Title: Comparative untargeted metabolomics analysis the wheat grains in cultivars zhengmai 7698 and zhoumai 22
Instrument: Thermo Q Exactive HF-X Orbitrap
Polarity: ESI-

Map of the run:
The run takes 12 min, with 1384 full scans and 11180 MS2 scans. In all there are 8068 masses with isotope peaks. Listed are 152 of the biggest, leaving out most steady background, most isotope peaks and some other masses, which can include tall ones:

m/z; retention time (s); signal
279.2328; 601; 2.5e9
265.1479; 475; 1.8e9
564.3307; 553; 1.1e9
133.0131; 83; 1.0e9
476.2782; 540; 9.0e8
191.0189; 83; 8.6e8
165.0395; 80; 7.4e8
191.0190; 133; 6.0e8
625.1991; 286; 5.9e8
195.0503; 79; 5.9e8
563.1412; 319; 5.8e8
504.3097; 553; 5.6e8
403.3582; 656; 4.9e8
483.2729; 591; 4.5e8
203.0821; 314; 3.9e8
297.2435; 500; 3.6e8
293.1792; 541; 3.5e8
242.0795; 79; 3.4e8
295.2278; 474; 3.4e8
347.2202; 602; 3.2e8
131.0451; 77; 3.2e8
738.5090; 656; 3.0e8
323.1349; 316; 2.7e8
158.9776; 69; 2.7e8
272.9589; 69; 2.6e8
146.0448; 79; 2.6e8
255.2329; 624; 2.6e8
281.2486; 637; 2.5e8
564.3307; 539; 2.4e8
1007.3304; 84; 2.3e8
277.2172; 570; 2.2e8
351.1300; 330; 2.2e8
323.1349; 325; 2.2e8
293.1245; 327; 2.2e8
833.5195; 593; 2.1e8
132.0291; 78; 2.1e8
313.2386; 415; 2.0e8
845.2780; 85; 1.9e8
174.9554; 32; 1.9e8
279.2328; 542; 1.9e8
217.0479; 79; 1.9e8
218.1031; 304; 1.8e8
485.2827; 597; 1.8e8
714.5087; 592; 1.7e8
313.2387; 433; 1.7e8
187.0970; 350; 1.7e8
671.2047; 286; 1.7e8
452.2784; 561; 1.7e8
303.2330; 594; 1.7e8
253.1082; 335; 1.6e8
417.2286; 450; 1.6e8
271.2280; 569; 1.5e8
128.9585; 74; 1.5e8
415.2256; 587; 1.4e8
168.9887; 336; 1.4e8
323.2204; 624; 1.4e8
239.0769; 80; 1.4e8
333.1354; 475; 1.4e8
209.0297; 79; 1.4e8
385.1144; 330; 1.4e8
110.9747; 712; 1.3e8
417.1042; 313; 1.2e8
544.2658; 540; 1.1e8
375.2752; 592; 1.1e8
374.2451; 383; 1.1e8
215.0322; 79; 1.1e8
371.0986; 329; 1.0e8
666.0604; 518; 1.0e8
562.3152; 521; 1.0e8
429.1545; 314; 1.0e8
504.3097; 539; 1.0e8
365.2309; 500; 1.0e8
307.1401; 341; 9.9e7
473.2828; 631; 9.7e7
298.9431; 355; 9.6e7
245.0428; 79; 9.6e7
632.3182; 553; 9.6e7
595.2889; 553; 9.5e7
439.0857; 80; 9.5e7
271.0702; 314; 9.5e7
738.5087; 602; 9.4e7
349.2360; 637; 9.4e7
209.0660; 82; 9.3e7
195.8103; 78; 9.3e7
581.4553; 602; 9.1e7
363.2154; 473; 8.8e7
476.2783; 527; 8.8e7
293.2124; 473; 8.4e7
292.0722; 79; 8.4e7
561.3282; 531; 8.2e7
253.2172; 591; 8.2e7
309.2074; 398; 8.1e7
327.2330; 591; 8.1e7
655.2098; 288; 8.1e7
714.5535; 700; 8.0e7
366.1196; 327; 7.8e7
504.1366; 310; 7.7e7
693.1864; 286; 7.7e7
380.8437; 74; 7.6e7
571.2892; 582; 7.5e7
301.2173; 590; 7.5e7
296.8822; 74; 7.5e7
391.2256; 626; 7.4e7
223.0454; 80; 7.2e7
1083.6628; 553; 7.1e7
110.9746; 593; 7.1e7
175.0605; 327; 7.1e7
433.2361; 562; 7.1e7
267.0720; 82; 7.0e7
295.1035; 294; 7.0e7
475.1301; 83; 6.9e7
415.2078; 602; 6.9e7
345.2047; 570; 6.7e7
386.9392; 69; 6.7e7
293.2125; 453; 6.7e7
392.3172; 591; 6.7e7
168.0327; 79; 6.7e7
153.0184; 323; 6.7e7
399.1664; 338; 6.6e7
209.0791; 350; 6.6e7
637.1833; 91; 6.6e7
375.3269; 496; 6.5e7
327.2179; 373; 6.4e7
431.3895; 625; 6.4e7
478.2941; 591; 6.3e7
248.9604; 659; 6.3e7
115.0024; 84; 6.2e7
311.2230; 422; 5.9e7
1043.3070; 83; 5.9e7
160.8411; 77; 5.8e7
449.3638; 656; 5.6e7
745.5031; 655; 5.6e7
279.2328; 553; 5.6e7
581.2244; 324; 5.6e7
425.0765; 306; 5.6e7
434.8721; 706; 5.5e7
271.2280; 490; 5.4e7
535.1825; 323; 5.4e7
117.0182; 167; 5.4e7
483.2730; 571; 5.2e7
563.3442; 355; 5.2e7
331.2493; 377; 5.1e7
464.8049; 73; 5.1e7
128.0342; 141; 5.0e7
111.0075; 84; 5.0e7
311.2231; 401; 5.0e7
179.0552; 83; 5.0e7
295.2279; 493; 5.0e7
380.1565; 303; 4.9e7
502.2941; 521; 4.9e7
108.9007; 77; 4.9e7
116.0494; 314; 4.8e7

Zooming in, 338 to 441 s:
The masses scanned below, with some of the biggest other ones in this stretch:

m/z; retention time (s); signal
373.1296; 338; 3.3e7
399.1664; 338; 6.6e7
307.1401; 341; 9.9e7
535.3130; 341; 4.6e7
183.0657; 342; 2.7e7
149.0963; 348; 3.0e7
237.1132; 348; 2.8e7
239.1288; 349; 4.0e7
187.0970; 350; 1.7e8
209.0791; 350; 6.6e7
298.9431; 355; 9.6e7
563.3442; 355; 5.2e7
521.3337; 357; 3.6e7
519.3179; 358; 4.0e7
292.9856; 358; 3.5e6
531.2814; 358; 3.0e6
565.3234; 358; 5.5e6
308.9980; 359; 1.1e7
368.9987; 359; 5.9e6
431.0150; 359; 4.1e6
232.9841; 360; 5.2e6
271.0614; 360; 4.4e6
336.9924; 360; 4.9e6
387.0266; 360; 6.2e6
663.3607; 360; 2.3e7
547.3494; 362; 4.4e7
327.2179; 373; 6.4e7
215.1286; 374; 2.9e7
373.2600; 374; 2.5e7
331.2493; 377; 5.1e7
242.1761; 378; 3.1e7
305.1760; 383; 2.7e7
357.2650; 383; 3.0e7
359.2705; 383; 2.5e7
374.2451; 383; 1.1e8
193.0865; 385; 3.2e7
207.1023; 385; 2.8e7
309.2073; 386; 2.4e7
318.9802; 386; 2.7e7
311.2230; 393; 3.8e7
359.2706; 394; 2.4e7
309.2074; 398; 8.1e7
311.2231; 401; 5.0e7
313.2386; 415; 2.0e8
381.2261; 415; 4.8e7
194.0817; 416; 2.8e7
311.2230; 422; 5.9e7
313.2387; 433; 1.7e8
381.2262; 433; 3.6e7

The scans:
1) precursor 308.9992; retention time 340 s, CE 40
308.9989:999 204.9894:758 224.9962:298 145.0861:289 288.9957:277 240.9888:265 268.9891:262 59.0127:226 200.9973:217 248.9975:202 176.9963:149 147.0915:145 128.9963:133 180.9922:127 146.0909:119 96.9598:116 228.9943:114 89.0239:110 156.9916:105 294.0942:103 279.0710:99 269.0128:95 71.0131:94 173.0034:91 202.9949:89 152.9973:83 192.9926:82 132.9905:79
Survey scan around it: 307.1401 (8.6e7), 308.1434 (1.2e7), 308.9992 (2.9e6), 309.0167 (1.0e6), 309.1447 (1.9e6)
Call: Composition C12H3F6O3-; not identified further. The spectrum may be mixed.

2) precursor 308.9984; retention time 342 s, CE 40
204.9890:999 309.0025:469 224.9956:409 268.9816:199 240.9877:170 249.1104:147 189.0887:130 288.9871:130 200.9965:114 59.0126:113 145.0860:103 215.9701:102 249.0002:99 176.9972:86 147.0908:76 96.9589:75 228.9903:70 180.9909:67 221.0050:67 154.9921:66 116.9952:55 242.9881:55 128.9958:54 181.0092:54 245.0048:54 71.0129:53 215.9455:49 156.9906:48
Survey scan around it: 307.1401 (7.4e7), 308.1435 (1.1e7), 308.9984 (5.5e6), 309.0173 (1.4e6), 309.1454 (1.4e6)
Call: Composition C12H3F6O3-; not identified further. A better scan would help confirm this. Confidence 0.92.
Peaks: 59.0126 = C2H3O2-; 71.0129 = C3H3O2-; 116.9952 = C5F3-

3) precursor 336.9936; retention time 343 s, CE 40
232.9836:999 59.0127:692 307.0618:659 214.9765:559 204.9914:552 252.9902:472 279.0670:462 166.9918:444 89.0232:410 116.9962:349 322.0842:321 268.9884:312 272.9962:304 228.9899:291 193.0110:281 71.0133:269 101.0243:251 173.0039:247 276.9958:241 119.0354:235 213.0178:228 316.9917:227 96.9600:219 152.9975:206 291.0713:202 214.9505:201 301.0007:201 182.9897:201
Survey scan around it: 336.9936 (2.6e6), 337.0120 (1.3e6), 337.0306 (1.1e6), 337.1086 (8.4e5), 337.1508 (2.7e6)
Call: Not annotated. The spectrum may be mixed.

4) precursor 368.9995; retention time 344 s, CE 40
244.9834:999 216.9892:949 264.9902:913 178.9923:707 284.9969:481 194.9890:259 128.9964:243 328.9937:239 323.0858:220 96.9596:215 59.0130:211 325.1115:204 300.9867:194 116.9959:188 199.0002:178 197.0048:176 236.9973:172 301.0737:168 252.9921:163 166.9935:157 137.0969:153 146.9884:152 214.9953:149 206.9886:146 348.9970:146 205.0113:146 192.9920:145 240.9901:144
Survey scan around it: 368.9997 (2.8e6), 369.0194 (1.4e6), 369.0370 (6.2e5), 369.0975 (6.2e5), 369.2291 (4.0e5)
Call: Unassigned. The spectrum may be mixed.

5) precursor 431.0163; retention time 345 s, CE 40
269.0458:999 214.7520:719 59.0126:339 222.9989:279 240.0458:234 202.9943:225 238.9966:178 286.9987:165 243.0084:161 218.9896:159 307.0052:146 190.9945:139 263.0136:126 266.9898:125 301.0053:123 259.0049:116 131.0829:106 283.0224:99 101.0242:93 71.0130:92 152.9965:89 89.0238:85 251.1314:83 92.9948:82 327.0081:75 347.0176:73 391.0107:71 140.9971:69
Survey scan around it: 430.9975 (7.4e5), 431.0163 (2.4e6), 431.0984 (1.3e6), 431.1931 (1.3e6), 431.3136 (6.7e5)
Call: No confident match or formula. The spectrum may be mixed.

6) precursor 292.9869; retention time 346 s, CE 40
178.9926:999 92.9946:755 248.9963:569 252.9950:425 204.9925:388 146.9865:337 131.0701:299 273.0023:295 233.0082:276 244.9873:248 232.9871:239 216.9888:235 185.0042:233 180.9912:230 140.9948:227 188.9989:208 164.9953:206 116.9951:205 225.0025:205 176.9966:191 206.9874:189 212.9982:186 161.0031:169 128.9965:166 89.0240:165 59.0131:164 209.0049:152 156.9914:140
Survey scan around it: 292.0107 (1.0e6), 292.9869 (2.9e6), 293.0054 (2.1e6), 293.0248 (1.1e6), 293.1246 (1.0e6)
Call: Mass differences fit CO2 to 248.9963. The spectrum may be mixed.

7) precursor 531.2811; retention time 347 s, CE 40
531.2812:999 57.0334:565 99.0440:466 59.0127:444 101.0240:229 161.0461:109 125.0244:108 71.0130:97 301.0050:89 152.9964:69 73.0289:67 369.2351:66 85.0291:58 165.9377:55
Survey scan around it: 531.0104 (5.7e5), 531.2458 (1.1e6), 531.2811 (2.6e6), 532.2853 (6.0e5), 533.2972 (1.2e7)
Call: No confident match or formula.

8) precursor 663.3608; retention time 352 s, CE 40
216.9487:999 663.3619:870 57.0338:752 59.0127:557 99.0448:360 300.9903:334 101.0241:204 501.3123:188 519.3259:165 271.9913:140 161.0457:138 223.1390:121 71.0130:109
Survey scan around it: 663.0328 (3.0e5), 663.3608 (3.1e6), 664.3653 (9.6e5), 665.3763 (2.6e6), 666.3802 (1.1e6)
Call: No confident match or formula.

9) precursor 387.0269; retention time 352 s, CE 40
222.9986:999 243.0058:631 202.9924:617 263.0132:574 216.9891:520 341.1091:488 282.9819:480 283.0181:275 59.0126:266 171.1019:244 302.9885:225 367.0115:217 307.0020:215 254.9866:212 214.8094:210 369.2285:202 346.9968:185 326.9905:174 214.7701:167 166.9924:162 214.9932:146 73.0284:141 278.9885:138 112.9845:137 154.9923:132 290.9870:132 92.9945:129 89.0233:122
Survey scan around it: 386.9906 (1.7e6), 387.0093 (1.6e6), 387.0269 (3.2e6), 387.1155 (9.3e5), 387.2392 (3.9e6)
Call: Likely metal adduct ion. Confidence 0.56. The spectrum may be mixed.

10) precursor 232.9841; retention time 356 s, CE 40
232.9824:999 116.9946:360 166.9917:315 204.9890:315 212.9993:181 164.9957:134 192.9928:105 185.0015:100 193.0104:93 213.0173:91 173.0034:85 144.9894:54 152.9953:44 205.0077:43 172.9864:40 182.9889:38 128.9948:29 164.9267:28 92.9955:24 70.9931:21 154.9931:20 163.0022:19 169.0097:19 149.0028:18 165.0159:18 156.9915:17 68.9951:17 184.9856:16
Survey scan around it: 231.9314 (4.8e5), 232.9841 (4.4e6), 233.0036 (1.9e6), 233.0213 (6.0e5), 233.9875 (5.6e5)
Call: Best ion formula, uncertain: C7F7O-.

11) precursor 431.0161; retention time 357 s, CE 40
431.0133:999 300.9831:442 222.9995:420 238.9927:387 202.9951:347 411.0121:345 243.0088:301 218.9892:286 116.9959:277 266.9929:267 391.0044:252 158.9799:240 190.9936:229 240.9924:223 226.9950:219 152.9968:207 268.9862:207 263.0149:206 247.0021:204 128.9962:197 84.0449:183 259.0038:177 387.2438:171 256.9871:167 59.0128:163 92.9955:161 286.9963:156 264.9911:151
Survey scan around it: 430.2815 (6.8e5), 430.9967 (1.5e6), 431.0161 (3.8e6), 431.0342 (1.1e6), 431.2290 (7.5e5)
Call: Not annotated. The spectrum may be mixed.

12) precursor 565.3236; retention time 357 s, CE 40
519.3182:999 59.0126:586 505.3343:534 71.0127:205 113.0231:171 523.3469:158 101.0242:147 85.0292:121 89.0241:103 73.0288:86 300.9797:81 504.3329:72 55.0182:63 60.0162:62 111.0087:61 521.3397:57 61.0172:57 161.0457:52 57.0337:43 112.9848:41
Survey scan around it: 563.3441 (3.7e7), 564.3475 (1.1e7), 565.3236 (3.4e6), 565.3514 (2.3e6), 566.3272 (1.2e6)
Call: Best ion formula, uncertain: C27H49O12-. Another ion of the same compound would help confirm this. Confidence 0.77. The spectrum may be mixed.
Peaks: 55.0182 = C3H3O-; 57.0337 = C3H5O-; 59.0126 = C2H3O2-; 71.0127 = C3H3O2-; 73.0288 = C3H5O2-; 85.0292 = C4H5O2-; 89.0241 = C3H5O3-; 101.0242 = C4H5O3-; 111.0087 = C5H3O3-; 113.0231 = C5H5O3-

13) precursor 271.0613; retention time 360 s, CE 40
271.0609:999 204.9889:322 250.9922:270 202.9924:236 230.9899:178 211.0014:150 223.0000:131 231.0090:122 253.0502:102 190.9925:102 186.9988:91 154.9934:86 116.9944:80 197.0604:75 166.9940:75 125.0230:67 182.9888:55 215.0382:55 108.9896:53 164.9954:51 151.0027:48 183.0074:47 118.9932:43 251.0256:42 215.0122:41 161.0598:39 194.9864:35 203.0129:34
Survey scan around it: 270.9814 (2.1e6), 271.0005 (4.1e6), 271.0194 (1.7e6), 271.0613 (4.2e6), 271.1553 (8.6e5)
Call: Likely formula C15H12O5 ([M-H]-, ion C15H11O5-). The spectrum may be mixed.

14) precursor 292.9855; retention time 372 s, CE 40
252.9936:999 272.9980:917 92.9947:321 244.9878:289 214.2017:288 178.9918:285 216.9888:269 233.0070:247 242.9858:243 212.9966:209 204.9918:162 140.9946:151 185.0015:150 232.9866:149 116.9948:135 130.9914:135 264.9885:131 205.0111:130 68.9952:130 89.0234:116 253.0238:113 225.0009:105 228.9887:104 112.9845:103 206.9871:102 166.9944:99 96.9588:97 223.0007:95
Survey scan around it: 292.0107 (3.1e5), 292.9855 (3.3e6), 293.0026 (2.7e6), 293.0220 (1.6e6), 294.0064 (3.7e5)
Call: Unknown. The spectrum may be mixed.

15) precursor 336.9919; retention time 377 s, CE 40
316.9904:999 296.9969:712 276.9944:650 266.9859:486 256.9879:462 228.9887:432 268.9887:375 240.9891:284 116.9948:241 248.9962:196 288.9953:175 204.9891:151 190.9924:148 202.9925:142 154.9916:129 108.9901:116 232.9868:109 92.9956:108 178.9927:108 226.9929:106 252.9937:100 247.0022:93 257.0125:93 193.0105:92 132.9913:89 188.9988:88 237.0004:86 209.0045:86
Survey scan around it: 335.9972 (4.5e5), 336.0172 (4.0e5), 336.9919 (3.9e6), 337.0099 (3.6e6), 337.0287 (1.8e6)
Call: Likely metal adduct ion. Confidence 0.64. The spectrum may be mixed.

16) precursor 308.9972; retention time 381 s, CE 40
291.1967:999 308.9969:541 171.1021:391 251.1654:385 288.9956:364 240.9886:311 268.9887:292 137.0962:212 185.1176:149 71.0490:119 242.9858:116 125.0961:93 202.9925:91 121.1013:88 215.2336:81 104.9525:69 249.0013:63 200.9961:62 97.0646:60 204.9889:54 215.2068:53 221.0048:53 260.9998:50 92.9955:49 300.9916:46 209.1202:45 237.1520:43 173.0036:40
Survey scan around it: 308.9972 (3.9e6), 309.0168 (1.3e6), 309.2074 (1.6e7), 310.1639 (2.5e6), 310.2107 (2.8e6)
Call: Best ion formula, uncertain: C12H3F6O3-. Some main peaks are unassigned, so the spectrum may be mixed. The spectrum may be mixed.

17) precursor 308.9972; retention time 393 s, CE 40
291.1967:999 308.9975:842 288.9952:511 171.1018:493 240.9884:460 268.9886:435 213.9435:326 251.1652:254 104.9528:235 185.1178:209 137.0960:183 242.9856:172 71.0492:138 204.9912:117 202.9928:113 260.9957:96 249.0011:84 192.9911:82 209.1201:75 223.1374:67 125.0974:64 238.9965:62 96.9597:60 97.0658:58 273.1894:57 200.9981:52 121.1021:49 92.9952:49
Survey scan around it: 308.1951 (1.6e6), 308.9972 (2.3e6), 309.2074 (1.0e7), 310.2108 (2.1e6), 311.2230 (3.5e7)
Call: Best ion formula, uncertain: C12H3F6O3-. The spectrum may be mixed.

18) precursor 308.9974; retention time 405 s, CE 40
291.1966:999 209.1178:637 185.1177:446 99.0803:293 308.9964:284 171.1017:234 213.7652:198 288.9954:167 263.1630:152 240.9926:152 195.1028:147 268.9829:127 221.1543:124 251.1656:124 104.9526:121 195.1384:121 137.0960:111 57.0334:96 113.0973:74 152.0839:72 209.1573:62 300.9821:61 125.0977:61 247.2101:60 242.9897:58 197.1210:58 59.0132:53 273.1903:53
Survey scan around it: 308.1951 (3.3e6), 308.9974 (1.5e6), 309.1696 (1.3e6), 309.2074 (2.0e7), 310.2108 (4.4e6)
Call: No confident match or formula. The spectrum may be mixed.

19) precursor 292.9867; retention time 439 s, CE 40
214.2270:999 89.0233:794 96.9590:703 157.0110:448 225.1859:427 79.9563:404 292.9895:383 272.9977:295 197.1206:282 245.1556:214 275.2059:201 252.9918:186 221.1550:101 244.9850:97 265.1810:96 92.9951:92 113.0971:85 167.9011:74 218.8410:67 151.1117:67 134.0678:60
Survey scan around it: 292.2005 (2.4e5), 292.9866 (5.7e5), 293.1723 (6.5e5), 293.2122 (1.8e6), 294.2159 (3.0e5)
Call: No confident match or formula. The spectrum may be mixed.

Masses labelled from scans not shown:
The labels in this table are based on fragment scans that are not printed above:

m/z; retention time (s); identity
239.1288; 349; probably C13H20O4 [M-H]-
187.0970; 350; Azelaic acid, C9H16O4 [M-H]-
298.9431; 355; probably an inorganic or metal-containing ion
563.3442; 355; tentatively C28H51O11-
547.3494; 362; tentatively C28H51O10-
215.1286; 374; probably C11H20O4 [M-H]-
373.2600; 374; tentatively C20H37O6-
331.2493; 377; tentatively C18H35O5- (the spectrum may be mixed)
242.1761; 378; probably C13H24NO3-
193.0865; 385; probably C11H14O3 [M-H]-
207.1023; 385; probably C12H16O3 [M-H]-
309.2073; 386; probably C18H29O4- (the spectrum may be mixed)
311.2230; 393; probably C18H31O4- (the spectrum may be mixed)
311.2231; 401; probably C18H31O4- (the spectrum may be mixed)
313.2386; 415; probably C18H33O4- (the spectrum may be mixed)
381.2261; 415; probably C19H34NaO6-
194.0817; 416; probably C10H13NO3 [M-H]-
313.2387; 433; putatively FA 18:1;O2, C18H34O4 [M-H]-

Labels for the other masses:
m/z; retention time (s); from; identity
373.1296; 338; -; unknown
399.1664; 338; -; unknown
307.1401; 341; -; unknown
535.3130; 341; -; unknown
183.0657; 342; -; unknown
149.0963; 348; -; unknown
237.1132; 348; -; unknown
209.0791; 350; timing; probably [M+Na-2H]- of the molecule that gives 187.0970 (Azelaic acid)
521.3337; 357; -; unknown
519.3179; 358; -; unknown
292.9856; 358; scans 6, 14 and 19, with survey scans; probably an isotope peak of 290.9877
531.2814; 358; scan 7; unknown
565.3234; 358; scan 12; tentatively C27H49O12- (the spectrum may be mixed)
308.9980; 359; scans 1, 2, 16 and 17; probably C12H3F6O3- (the spectrum may be mixed)
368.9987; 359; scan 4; unknown
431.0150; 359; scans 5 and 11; unknown
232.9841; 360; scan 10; tentatively C7F7O-
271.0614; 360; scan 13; probably C15H12O5 [M-H]- (the spectrum may be mixed)
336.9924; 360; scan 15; probably a metal adduct ion
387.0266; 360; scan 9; probably a metal adduct ion
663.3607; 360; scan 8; unknown
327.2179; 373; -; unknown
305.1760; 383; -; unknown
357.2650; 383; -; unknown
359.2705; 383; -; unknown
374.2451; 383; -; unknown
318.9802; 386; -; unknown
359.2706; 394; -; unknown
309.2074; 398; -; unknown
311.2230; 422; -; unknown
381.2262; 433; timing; probably [M-H+HCOONa]- of the molecule that gives 313.2387 (putatively FA 18:1;O2)

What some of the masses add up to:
- At 350 s, 2 masses probably come from one molecule, Azelaic acid (C9H16O4): 187.0970 [M-H]- and 209.0791 [M+Na-2H]-.
- At 433 s, 2 masses probably come from one molecule, putatively FA 18:1;O2 (C18H34O4): 313.2387 [M-H]- and 381.2262 [M-H+HCOONa]-.